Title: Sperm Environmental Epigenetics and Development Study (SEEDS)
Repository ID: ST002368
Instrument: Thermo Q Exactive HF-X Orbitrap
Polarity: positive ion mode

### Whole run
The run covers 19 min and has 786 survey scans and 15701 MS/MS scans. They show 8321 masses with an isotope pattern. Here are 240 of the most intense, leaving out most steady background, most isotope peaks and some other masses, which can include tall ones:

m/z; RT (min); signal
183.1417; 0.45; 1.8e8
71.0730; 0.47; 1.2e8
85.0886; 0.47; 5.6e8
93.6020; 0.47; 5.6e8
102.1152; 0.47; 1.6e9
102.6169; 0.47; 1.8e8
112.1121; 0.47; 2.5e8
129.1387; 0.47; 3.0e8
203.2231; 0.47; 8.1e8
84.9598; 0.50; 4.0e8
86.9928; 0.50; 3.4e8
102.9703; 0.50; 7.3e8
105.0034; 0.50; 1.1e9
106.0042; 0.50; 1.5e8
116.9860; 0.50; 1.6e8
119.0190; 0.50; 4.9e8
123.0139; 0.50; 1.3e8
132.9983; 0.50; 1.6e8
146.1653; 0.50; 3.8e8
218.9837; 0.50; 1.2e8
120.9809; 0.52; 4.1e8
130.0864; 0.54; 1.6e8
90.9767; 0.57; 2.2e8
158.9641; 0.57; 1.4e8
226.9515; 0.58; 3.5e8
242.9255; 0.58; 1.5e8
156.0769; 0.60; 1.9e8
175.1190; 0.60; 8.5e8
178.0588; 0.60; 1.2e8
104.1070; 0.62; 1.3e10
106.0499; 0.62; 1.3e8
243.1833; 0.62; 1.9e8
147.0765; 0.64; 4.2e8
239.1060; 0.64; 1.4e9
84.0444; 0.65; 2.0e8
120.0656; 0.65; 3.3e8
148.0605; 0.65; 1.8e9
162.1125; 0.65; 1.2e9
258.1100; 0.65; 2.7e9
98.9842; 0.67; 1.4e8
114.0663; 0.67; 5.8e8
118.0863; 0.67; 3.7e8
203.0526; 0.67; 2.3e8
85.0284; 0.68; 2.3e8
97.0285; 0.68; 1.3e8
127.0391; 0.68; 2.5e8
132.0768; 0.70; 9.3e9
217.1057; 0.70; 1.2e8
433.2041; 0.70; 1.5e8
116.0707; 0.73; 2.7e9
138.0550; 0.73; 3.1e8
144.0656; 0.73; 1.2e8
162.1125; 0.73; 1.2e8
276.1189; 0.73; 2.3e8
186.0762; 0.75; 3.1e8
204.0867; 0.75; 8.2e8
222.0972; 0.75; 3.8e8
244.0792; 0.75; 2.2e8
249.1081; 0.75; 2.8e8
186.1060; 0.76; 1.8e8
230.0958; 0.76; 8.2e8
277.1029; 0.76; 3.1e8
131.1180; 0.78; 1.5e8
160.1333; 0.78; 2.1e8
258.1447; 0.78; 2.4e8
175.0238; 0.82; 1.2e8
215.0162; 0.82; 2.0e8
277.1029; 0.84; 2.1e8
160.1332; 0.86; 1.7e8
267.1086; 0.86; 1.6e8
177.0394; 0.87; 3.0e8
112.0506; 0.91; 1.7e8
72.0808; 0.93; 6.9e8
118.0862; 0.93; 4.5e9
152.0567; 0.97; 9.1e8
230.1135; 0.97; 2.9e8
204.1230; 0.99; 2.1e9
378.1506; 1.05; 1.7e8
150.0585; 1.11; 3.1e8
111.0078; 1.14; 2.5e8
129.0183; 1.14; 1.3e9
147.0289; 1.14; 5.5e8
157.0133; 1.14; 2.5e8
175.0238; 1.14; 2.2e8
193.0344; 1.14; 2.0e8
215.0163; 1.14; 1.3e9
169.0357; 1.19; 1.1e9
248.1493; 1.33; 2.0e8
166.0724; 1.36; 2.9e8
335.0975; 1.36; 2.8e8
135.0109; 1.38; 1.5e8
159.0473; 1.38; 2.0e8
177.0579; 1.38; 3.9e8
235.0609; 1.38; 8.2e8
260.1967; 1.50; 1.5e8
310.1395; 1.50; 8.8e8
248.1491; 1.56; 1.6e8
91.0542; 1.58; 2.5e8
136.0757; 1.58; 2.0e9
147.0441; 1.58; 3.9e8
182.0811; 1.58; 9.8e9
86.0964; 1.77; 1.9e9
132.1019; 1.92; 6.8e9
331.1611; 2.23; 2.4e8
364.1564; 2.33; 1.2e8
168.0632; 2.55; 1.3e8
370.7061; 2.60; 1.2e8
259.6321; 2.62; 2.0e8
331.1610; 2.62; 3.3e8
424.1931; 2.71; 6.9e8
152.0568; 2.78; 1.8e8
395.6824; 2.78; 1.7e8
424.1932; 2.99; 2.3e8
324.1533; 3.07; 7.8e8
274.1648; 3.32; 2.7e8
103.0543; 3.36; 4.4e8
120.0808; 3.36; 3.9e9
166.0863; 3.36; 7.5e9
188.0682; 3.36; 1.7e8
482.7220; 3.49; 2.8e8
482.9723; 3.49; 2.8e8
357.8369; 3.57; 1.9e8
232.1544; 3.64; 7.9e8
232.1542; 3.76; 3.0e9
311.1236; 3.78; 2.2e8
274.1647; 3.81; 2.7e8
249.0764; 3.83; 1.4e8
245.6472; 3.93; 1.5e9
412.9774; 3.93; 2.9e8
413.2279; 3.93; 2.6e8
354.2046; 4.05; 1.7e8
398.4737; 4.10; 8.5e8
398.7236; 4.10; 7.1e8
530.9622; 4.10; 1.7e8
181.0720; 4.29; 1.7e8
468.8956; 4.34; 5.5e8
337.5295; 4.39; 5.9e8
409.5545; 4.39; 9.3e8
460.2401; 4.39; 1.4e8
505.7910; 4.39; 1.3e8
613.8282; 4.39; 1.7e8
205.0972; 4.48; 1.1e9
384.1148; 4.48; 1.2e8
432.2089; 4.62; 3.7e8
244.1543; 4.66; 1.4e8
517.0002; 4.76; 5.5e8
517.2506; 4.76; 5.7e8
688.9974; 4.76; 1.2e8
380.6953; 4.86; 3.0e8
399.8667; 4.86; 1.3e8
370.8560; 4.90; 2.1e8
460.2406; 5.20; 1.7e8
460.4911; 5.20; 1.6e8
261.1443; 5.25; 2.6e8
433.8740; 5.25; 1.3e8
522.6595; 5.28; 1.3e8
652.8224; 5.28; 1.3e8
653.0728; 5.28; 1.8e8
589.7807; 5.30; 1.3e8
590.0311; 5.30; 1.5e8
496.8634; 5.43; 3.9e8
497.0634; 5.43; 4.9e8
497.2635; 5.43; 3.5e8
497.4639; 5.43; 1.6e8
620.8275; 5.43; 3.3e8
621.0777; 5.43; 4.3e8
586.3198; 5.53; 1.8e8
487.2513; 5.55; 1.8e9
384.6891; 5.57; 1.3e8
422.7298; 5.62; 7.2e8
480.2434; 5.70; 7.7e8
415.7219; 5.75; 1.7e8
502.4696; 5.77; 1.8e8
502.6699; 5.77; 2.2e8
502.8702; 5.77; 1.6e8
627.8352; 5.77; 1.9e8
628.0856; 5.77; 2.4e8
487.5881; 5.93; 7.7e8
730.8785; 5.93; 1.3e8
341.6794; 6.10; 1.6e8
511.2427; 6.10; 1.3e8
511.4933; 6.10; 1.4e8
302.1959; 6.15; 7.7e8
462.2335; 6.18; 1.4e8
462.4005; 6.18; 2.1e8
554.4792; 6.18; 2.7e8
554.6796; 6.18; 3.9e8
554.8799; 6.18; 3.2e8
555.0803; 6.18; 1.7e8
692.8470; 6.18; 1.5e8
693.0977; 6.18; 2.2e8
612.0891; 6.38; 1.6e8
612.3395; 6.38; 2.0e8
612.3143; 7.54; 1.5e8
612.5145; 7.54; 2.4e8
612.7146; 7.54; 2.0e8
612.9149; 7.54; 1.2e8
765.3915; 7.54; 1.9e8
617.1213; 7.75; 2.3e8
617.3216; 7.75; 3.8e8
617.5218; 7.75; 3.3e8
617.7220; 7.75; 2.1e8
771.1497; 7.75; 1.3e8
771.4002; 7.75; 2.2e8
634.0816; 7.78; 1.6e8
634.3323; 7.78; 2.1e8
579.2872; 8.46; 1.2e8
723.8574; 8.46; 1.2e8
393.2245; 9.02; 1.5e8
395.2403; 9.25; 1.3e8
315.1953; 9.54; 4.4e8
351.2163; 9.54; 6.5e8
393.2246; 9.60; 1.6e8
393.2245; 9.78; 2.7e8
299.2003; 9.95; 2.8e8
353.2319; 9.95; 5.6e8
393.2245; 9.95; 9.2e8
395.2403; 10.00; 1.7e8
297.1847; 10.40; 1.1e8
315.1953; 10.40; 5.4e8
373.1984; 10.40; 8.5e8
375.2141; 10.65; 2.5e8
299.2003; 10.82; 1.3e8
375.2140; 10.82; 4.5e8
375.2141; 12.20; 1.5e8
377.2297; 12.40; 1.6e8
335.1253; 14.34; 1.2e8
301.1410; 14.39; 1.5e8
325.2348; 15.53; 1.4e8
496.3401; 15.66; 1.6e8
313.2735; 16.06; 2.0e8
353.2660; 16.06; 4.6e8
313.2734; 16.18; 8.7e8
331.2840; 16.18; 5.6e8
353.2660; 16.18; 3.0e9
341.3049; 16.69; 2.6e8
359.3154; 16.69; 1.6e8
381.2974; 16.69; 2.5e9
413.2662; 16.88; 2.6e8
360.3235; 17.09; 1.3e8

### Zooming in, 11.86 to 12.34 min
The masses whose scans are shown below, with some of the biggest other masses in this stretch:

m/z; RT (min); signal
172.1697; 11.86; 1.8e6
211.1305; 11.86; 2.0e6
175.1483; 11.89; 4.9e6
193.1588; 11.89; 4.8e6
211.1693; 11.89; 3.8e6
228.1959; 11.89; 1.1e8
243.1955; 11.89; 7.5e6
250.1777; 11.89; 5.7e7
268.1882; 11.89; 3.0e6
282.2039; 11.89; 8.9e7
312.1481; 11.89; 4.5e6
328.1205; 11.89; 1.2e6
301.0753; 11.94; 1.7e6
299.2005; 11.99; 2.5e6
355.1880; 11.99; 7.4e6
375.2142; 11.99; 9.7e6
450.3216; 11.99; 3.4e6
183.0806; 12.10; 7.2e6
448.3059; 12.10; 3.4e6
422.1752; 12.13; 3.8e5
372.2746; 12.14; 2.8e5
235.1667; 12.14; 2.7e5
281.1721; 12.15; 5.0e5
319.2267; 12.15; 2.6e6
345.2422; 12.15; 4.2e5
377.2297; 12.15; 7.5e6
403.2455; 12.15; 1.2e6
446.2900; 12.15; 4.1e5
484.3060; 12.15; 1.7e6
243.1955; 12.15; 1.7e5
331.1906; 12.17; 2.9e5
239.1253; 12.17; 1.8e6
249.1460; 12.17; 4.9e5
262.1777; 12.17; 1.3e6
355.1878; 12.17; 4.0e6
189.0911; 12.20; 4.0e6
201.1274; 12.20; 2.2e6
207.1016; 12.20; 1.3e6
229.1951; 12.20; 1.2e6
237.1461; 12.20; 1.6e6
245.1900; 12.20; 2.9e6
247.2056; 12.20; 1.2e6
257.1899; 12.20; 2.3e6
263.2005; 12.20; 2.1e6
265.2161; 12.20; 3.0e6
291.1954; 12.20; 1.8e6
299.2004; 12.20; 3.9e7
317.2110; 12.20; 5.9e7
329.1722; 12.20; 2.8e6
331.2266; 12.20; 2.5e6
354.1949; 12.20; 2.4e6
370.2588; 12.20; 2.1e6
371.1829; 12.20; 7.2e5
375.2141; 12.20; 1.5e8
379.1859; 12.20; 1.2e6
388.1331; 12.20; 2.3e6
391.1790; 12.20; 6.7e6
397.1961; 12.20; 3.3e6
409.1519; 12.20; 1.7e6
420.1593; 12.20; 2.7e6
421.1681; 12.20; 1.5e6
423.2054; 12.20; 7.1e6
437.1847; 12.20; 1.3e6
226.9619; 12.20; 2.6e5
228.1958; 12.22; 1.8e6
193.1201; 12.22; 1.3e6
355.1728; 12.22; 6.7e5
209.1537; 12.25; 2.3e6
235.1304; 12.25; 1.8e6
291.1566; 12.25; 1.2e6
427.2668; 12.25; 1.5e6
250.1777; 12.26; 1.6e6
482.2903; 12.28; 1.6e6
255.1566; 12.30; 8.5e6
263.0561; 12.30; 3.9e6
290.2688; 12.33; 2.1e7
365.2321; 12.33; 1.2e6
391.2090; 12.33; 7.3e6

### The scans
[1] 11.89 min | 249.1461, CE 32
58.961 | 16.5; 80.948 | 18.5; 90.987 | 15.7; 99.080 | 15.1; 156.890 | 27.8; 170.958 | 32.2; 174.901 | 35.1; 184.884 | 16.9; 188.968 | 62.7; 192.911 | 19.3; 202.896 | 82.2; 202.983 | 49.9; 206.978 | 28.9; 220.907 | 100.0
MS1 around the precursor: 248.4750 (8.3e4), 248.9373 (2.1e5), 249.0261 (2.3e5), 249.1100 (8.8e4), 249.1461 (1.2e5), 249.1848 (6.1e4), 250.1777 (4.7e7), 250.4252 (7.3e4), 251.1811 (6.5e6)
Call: Reads as inorganic or metal-containing ion. The spectrum may be mixed.

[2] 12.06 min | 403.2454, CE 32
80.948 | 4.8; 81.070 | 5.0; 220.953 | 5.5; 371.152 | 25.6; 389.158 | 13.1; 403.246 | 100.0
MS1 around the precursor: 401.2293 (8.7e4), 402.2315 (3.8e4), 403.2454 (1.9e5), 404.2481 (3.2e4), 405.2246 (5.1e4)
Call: Ion formula probably C22H36NaO5+. A better scan would help confirm this.

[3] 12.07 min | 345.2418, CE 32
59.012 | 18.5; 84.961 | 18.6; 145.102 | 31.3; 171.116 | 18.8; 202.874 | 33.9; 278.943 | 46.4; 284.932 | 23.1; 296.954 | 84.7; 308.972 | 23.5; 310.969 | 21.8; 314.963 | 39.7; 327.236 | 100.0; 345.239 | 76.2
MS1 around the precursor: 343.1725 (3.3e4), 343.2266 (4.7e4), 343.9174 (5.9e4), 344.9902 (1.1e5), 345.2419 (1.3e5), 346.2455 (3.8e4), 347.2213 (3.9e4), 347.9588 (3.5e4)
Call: Small ions: 171.116 C13H15+, 59.012 C2H3O2+. No confident formula. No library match.

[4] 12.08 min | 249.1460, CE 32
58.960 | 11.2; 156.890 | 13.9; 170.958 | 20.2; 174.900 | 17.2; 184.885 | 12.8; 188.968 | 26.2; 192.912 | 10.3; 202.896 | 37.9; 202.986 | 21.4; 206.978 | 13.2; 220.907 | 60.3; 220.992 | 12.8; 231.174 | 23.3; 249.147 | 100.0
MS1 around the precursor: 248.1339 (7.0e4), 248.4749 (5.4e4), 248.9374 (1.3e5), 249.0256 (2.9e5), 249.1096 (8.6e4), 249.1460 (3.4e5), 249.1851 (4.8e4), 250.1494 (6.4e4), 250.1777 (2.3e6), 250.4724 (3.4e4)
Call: Reads as inorganic or metal-containing ion. The spectrum may be mixed.

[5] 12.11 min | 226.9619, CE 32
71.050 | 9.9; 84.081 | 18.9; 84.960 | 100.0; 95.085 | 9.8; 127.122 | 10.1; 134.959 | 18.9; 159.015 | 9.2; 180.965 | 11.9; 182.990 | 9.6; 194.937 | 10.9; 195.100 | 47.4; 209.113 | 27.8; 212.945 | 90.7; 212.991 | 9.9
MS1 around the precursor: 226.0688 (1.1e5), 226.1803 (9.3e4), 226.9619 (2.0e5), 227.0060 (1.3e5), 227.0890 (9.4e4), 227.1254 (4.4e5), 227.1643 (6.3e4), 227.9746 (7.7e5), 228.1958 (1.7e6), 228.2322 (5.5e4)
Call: No confident formula. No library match. The spectrum may be mixed.

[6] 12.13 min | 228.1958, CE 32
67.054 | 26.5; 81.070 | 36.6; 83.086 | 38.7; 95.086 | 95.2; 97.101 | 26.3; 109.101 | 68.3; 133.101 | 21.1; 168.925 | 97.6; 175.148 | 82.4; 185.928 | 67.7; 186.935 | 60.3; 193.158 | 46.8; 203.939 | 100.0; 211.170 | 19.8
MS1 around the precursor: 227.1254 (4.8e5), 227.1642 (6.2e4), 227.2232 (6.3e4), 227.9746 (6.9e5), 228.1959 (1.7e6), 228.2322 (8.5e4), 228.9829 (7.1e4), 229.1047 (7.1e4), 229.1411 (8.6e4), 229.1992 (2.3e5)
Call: The ion is C13H26NO2+.
Fragment ions:
m/z 67.054 C5H7+
m/z 81.070 C6H9+
m/z 83.086 C6H11+
m/z 95.086 C7H11+
m/z 97.101 C7H13+
m/z 109.101 C8H13+
m/z 133.101 C10H13+
m/z 175.148 C13H19+ loss of 2 H2O + NH3
m/z 193.158 C13H21O+ loss of H2O + NH3
m/z 211.170 C13H23O2+ loss of NH3

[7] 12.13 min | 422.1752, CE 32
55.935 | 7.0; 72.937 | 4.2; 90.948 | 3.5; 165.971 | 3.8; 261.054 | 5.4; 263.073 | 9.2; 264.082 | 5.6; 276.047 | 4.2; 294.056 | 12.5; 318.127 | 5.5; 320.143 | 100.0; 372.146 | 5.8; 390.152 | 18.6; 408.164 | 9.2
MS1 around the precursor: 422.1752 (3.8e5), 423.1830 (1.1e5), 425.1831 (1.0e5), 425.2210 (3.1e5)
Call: Likely iron adduct ion: FeC16H35N4O3Cl+.

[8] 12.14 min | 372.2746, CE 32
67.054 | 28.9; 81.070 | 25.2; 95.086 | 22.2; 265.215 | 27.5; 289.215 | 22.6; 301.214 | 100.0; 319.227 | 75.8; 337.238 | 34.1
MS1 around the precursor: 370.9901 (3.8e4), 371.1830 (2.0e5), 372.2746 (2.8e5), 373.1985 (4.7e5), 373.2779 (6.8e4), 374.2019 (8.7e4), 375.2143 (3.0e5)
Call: Likely formula C20H34O5 ([M+NH4]+, ion C20H38NO5+).
Fragment ions:
m/z 67.054 C5H7+
m/z 81.070 C6H9+
m/z 95.086 C7H11+
m/z 289.215 C19H29O2+
m/z 319.227 C20H31O3+ loss of 2 H2O + NH3
m/z 337.238 C20H33O4+ loss of H2O + NH3
Possible structures for C20H34O5 [M+NH4]+ (probability):
alprostadil, CCCCCC(O)C=CC1C(O)CC(=O)C1CCCCCCC(=O)O, p=0.22
CC1CCC2(CO)C(C(=O)O)=CCCC2C1(C)CCC(CO)CCO, p=0.09
CC1CCC2C(C)(CO)C(O)CCC2(C)C1CCC1C(=O)OCC1O, p=0.06
Prostaglandin H1, CCCCCC(O)C=CC1C2CC(OO2)C1CCCCCCC(=O)O, p=0.05
none of these, p=0.58

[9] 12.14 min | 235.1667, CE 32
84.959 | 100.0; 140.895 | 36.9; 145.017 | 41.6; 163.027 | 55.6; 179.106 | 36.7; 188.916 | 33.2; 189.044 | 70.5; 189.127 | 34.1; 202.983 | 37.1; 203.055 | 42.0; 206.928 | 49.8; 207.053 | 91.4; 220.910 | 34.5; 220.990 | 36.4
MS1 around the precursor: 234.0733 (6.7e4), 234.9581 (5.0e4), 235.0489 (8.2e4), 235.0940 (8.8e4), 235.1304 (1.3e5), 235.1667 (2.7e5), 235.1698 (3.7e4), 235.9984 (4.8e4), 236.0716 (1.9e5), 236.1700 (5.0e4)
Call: No confident formula. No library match. The spectrum may be mixed.

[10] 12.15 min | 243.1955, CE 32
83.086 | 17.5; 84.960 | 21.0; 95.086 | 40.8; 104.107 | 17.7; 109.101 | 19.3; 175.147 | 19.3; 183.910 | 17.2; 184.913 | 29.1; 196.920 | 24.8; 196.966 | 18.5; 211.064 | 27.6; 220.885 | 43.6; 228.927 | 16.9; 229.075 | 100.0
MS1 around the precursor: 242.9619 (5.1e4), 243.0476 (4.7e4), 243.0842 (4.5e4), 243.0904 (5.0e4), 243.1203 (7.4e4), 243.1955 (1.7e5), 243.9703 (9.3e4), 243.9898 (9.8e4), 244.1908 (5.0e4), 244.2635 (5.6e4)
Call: Small ions: 109.101 C8H13+, 95.086 C7H11+, 83.086 C6H11+. No confident formula. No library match. The spectrum may be mixed.

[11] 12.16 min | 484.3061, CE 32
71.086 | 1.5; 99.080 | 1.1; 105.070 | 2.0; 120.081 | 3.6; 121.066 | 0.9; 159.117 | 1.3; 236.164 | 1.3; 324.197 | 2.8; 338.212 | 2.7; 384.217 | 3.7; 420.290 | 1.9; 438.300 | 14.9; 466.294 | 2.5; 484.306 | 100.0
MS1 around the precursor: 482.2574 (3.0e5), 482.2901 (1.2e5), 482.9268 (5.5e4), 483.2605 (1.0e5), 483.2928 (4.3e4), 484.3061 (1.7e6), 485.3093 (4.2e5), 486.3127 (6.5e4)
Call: The ion is C29H42NO5+.
Fragment ions:
m/z 71.086 C5H11+
m/z 99.080 C6H11O+
m/z 105.070 C8H9+
m/z 120.081 C8H10N+
m/z 121.066 C8H9O+
m/z 159.117 C12H15+
m/z 236.164 C14H22NO2+
m/z 324.197 C21H26NO2+
m/z 338.212 C22H28NO2+
m/z 384.217 C23H30NO4+
m/z 420.290 C28H38NO2+ loss of CH2O2 + H2O
m/z 438.300 C28H40NO3+ loss of CH2O2
m/z 466.294 C29H40NO4+ loss of H2O
m/z 484.306 precursor

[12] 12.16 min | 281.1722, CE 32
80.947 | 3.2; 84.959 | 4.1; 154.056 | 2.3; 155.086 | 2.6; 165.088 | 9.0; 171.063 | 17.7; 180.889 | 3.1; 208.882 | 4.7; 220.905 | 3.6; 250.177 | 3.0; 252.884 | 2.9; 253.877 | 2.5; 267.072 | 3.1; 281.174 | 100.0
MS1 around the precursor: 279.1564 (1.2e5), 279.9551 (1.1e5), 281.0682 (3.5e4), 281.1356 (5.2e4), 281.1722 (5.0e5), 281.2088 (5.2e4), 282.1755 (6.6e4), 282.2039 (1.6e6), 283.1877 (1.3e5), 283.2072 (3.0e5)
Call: Ion formula probably C14H26NaO4+. A better scan would help confirm this.

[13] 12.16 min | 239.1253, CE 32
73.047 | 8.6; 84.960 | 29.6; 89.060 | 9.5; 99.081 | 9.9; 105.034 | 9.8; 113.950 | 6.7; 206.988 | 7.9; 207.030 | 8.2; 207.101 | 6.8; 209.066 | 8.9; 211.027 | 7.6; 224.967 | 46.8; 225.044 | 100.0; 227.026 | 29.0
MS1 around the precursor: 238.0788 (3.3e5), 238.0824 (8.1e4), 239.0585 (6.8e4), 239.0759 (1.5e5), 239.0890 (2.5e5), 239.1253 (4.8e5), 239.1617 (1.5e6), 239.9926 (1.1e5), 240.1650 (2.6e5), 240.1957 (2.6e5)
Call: Reads as siloxane background ion. The spectrum may be mixed.

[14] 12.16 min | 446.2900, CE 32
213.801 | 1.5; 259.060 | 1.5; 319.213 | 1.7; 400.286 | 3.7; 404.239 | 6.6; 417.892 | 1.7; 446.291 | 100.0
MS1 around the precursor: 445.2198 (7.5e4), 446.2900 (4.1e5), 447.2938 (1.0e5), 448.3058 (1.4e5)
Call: The ion is C26H40NO5+. A better scan would help confirm this.

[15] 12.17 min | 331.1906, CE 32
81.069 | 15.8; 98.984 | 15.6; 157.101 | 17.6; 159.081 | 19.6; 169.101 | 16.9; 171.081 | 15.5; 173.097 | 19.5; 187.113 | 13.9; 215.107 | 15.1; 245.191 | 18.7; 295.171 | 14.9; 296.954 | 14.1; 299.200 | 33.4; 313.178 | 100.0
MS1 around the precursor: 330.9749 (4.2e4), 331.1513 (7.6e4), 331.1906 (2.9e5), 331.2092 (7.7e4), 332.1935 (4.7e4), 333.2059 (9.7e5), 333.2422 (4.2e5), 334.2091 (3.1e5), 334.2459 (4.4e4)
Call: The ion is C20H27O4+.

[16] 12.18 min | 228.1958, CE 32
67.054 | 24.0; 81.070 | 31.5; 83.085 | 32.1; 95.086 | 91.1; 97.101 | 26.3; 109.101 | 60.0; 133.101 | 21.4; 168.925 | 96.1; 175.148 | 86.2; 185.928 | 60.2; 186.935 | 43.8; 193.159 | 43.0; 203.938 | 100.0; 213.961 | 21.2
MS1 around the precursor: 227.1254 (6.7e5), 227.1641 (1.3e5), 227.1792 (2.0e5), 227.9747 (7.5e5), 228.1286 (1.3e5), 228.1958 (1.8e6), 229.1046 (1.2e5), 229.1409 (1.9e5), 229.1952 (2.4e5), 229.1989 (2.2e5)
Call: The ion is C13H26NO2+.
Fragment ions:
m/z 67.054 C5H7+
m/z 81.070 C6H9+
m/z 83.085 C6H11+
m/z 95.086 C7H11+
m/z 97.101 C7H13+
m/z 109.101 C8H13+
m/z 133.101 C10H13+
m/z 175.148 C13H19+ loss of 2 H2O + NH3
m/z 193.159 C13H21O+ loss of H2O + NH3

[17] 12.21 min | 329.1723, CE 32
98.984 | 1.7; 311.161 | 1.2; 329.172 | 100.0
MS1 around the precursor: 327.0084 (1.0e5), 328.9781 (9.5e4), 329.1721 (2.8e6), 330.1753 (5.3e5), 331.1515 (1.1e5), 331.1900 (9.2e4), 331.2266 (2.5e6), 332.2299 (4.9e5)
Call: The ion is C18H26NaO4+. Another ion of the same compound would help confirm this.
Fragment ions:
m/z 311.161 C18H24NaO3+ loss of H2O
m/z 329.172 precursor

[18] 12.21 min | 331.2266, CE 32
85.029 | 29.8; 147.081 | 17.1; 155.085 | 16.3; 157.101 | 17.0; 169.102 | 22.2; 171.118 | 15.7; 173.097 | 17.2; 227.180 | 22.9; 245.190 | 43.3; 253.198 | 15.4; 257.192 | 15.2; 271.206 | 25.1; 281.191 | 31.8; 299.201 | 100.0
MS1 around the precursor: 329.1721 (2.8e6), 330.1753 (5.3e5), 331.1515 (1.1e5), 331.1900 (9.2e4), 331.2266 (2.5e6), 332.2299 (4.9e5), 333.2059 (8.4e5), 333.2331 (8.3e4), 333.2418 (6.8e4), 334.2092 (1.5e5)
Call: Mass differences fit CH4O to 299.201, C2H4O2 to 271.206. Small ions: 157.101 C12H13+, 155.085 C12H11+, 85.029 C4H5O2+. No confident formula. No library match.

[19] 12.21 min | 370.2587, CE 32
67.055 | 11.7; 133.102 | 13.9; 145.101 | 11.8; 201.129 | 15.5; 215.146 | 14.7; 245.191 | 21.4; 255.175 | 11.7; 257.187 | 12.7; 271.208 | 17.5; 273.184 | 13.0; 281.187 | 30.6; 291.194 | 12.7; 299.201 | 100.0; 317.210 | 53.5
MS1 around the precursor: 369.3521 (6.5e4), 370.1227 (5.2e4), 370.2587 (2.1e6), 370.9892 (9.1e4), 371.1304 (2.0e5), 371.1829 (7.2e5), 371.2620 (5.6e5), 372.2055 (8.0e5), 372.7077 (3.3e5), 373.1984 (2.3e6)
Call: Likely Prostaglandin E2, CCCCCC(O)C=CC1C(O)CC(=O)C1CC=CCCCC(=O)O or a close isomer (C20H32O5, [M+NH4]+).

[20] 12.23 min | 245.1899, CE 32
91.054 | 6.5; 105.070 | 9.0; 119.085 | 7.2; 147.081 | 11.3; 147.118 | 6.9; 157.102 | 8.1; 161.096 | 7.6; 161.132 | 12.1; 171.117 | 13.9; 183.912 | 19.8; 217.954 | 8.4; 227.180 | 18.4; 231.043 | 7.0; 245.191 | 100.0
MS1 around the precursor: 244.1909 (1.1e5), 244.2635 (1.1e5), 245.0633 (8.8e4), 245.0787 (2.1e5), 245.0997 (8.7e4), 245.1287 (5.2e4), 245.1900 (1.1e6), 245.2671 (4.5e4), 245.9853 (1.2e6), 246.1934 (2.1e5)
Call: Mass differences fit H2O to 227.180. Small ions: 171.117 C13H15+, 161.132 C12H17+, 157.102 C12H13+, 119.085 C9H11+, 105.070 C8H9+, 91.054 C7H7+. Possible markers: 91.054 (benzyl or tropylium). No confident formula. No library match.

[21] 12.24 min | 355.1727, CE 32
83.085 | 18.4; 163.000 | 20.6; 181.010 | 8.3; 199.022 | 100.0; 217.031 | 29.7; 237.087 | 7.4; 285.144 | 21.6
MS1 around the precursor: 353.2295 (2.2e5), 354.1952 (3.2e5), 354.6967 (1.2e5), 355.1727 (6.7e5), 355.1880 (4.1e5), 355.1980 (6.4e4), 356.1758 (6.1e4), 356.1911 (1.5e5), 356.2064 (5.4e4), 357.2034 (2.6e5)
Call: Likely formula C16H28O7 ([M+Na]+, ion C16H28NaO7+). Class: Organooxygen compounds.
Fragment ions:
m/z 83.085 C6H11+
m/z 199.022 C6H8NaO6+
m/z 217.031 C6H10NaO7+
Possible structures for C16H28O7 [M+Na]+ (probability):
CC1CCC(C(C)C)C(OC2OC(C(=O)O)C(O)C(O)C2O)C1, p=0.42
none of these, p=0.58

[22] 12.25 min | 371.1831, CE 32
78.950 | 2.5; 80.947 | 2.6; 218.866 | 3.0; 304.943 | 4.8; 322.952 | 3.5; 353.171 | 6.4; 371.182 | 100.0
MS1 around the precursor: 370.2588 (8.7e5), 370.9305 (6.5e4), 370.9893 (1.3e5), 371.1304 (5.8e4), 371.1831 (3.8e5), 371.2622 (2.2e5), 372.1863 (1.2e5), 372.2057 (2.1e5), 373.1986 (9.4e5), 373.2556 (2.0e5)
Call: Ion formula probably C20H28NaO5+. Another ion of the same compound would help confirm this. The spectrum may be mixed.

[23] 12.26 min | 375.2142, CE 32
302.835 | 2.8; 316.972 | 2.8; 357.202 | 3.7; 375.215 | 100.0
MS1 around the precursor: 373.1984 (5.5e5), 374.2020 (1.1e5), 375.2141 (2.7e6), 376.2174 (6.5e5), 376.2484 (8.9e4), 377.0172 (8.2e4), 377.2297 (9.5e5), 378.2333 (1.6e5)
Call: Comes out with scan 19, and together they fit one molecule, C20H32O5, as [M+NH4]+ there and [M+Na]+ here. So this ion is probably C20H32NaO5+.

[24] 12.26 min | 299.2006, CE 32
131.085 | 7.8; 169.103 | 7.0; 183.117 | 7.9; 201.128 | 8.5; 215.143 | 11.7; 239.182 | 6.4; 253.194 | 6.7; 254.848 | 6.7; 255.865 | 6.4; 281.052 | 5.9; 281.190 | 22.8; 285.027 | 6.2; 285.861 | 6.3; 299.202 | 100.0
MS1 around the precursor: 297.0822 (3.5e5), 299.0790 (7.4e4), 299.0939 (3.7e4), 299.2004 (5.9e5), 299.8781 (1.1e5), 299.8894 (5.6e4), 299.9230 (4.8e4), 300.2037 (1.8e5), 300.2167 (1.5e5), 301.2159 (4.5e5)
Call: The ion is C20H27O2+. Possibly formed in the source.

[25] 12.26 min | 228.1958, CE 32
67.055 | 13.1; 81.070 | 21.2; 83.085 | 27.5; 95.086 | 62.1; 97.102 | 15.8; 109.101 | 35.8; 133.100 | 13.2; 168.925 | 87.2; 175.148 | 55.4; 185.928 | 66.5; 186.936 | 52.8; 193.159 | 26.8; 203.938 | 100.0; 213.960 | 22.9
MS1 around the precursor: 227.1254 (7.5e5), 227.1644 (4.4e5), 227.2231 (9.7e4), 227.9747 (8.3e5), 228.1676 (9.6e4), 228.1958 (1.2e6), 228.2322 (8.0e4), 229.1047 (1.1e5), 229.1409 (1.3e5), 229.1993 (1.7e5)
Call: The ion is C13H26NO2+. A better scan would help confirm this. Much of the strong signal is not assigned to this ion.

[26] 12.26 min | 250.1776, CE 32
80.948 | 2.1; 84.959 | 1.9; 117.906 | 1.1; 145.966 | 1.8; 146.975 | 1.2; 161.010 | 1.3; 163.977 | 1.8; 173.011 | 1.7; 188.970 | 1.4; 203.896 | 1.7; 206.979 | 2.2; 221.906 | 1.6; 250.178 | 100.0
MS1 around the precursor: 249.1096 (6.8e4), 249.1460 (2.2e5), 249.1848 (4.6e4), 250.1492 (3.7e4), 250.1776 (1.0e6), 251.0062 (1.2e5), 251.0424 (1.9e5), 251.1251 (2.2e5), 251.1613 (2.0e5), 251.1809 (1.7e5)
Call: The ion is C13H25NNaO2+. Another ion of the same compound would help confirm this.

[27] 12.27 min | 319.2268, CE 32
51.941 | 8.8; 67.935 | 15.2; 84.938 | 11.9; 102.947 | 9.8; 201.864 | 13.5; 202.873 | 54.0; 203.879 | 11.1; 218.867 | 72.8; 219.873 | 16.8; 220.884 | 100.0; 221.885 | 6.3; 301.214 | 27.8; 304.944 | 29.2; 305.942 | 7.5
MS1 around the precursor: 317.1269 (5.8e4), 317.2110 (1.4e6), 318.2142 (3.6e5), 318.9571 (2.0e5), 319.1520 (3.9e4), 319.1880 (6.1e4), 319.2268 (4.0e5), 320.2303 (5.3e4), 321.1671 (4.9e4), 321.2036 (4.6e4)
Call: The ion is C20H31O3+. A better scan would help confirm this. Much of the strong signal is not assigned to this ion.

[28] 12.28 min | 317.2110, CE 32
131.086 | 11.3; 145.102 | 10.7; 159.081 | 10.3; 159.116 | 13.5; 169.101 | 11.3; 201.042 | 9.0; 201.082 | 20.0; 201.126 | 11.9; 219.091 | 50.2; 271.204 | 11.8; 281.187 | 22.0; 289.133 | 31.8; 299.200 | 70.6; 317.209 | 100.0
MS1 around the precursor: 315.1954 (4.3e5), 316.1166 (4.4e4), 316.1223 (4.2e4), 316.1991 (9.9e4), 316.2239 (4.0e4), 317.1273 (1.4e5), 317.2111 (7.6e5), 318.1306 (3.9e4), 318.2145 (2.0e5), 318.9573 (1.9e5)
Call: Mass differences fit H2O to 299.200, CH2O2 to 271.204. Small ions: 159.116 C12H15+, 145.102 C11H13+, 131.086 C10H11+. No confident formula. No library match.

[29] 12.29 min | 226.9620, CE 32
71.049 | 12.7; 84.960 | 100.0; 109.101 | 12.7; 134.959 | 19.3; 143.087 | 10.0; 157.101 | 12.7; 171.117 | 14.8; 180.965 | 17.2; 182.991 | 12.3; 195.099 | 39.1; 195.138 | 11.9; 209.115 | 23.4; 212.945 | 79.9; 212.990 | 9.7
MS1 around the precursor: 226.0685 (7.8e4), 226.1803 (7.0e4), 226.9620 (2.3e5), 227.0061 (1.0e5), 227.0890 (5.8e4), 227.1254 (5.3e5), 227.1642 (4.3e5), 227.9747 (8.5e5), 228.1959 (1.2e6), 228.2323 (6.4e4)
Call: No confident formula. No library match. The spectrum may be mixed.

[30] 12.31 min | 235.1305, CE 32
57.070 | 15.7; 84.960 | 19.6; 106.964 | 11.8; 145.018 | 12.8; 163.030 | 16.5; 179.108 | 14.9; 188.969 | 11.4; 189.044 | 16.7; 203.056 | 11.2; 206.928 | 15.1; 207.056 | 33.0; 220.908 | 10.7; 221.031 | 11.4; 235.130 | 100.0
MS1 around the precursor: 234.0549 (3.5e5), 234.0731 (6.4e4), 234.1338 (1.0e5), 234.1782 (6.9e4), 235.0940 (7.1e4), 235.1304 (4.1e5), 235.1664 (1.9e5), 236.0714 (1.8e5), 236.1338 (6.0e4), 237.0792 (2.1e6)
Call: The ion is C12H20NaO3+. Another ion of the same compound would help confirm this.

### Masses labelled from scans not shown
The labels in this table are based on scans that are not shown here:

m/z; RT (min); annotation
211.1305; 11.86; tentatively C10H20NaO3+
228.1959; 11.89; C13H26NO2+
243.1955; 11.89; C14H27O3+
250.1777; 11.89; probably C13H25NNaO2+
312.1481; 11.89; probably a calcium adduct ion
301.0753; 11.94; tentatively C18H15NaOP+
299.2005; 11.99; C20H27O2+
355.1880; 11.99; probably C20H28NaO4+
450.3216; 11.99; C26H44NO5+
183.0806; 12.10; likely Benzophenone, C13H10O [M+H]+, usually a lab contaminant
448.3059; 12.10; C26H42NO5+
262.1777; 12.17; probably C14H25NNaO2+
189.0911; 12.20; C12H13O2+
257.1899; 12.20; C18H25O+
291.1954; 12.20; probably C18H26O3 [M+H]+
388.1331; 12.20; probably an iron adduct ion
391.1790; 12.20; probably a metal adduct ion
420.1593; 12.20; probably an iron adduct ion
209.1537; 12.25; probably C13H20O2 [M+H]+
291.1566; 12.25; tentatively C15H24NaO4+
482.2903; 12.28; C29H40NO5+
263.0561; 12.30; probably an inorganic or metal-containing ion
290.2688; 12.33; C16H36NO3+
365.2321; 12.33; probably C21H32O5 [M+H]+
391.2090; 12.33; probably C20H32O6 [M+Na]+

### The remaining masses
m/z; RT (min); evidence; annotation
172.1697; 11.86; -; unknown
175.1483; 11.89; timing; probably [M+H-2H2O]+ of the molecule that gives 228.1959 (C13H22O2)
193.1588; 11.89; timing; probably [M+H-H2O]+ of the molecule that gives 228.1959 (C13H22O2)
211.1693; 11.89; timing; probably [M+H]+ of the molecule that gives 228.1959 (C13H22O2)
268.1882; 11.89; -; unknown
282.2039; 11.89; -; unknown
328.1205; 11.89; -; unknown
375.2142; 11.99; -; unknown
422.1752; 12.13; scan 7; probably an iron adduct ion
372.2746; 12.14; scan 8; probably C20H34O5 [M+NH4]+
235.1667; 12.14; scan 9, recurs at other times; unknown (perhaps background, or a peak's tail)
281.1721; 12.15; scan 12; tentatively C14H26NaO4+
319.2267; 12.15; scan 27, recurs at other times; probably C20H31O3+ (the spectrum may be mixed) (perhaps background, or a peak's tail)
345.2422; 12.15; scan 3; unknown
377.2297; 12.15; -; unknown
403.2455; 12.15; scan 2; tentatively C22H36NaO5+
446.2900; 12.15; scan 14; probably C26H40NO5+
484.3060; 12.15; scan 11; C29H42NO5+
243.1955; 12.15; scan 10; unknown
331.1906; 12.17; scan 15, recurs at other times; probably C20H27O4+ (perhaps background, or a peak's tail)
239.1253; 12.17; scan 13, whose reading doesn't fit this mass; unknown
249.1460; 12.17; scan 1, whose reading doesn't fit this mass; unknown
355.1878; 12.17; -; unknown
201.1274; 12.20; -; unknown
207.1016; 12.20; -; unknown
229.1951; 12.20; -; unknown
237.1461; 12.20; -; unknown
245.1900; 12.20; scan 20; unknown
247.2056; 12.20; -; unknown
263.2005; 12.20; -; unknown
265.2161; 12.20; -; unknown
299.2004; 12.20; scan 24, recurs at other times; probably C20H27O2+ (perhaps background, or a peak's tail)
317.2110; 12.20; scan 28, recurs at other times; unknown (perhaps background, or a peak's tail)
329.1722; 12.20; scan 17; probably C18H26NaO4+
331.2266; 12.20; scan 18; unknown
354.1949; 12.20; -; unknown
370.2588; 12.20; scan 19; likely Prostaglandin E2 or an isomer, C20H32O5 [M+NH4]+
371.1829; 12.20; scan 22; tentatively C20H28NaO5+ (the spectrum may be mixed)
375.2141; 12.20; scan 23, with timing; probably [M+Na]+ of the molecule that gives 370.2588 (likely Prostaglandin E2 or an isomer)
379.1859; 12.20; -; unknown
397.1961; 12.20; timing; probably [M+2Na-H]+ of the molecule that gives 370.2588 (likely Prostaglandin E2 or an isomer)
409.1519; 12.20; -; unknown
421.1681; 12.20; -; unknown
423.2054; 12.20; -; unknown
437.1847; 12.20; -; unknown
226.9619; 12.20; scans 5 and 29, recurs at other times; unknown (perhaps background, or a peak's tail)
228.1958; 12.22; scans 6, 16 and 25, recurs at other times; C13H26NO2+ (perhaps background, or a peak's tail)
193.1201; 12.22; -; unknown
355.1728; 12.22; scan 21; probably C16H28O7 [M+Na]+
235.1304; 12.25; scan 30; probably C12H20NaO3+
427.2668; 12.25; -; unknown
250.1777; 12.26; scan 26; probably C13H25NNaO2+
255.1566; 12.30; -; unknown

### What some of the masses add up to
- At 11.89 min, 4 masses probably come from one molecule, C13H22O2: 228.1959 [M+NH4]+, 211.1693 [M+H]+, 193.1588 [M+H-H2O]+ and 175.1483 [M+H-2H2O]+.
- At 12.20 min, 3 masses probably come from one molecule, likely Prostaglandin E2 or an isomer (C20H32O5): 370.2588 [M+NH4]+, 375.2141 [M+Na]+ and 397.1961 [M+2Na-H]+.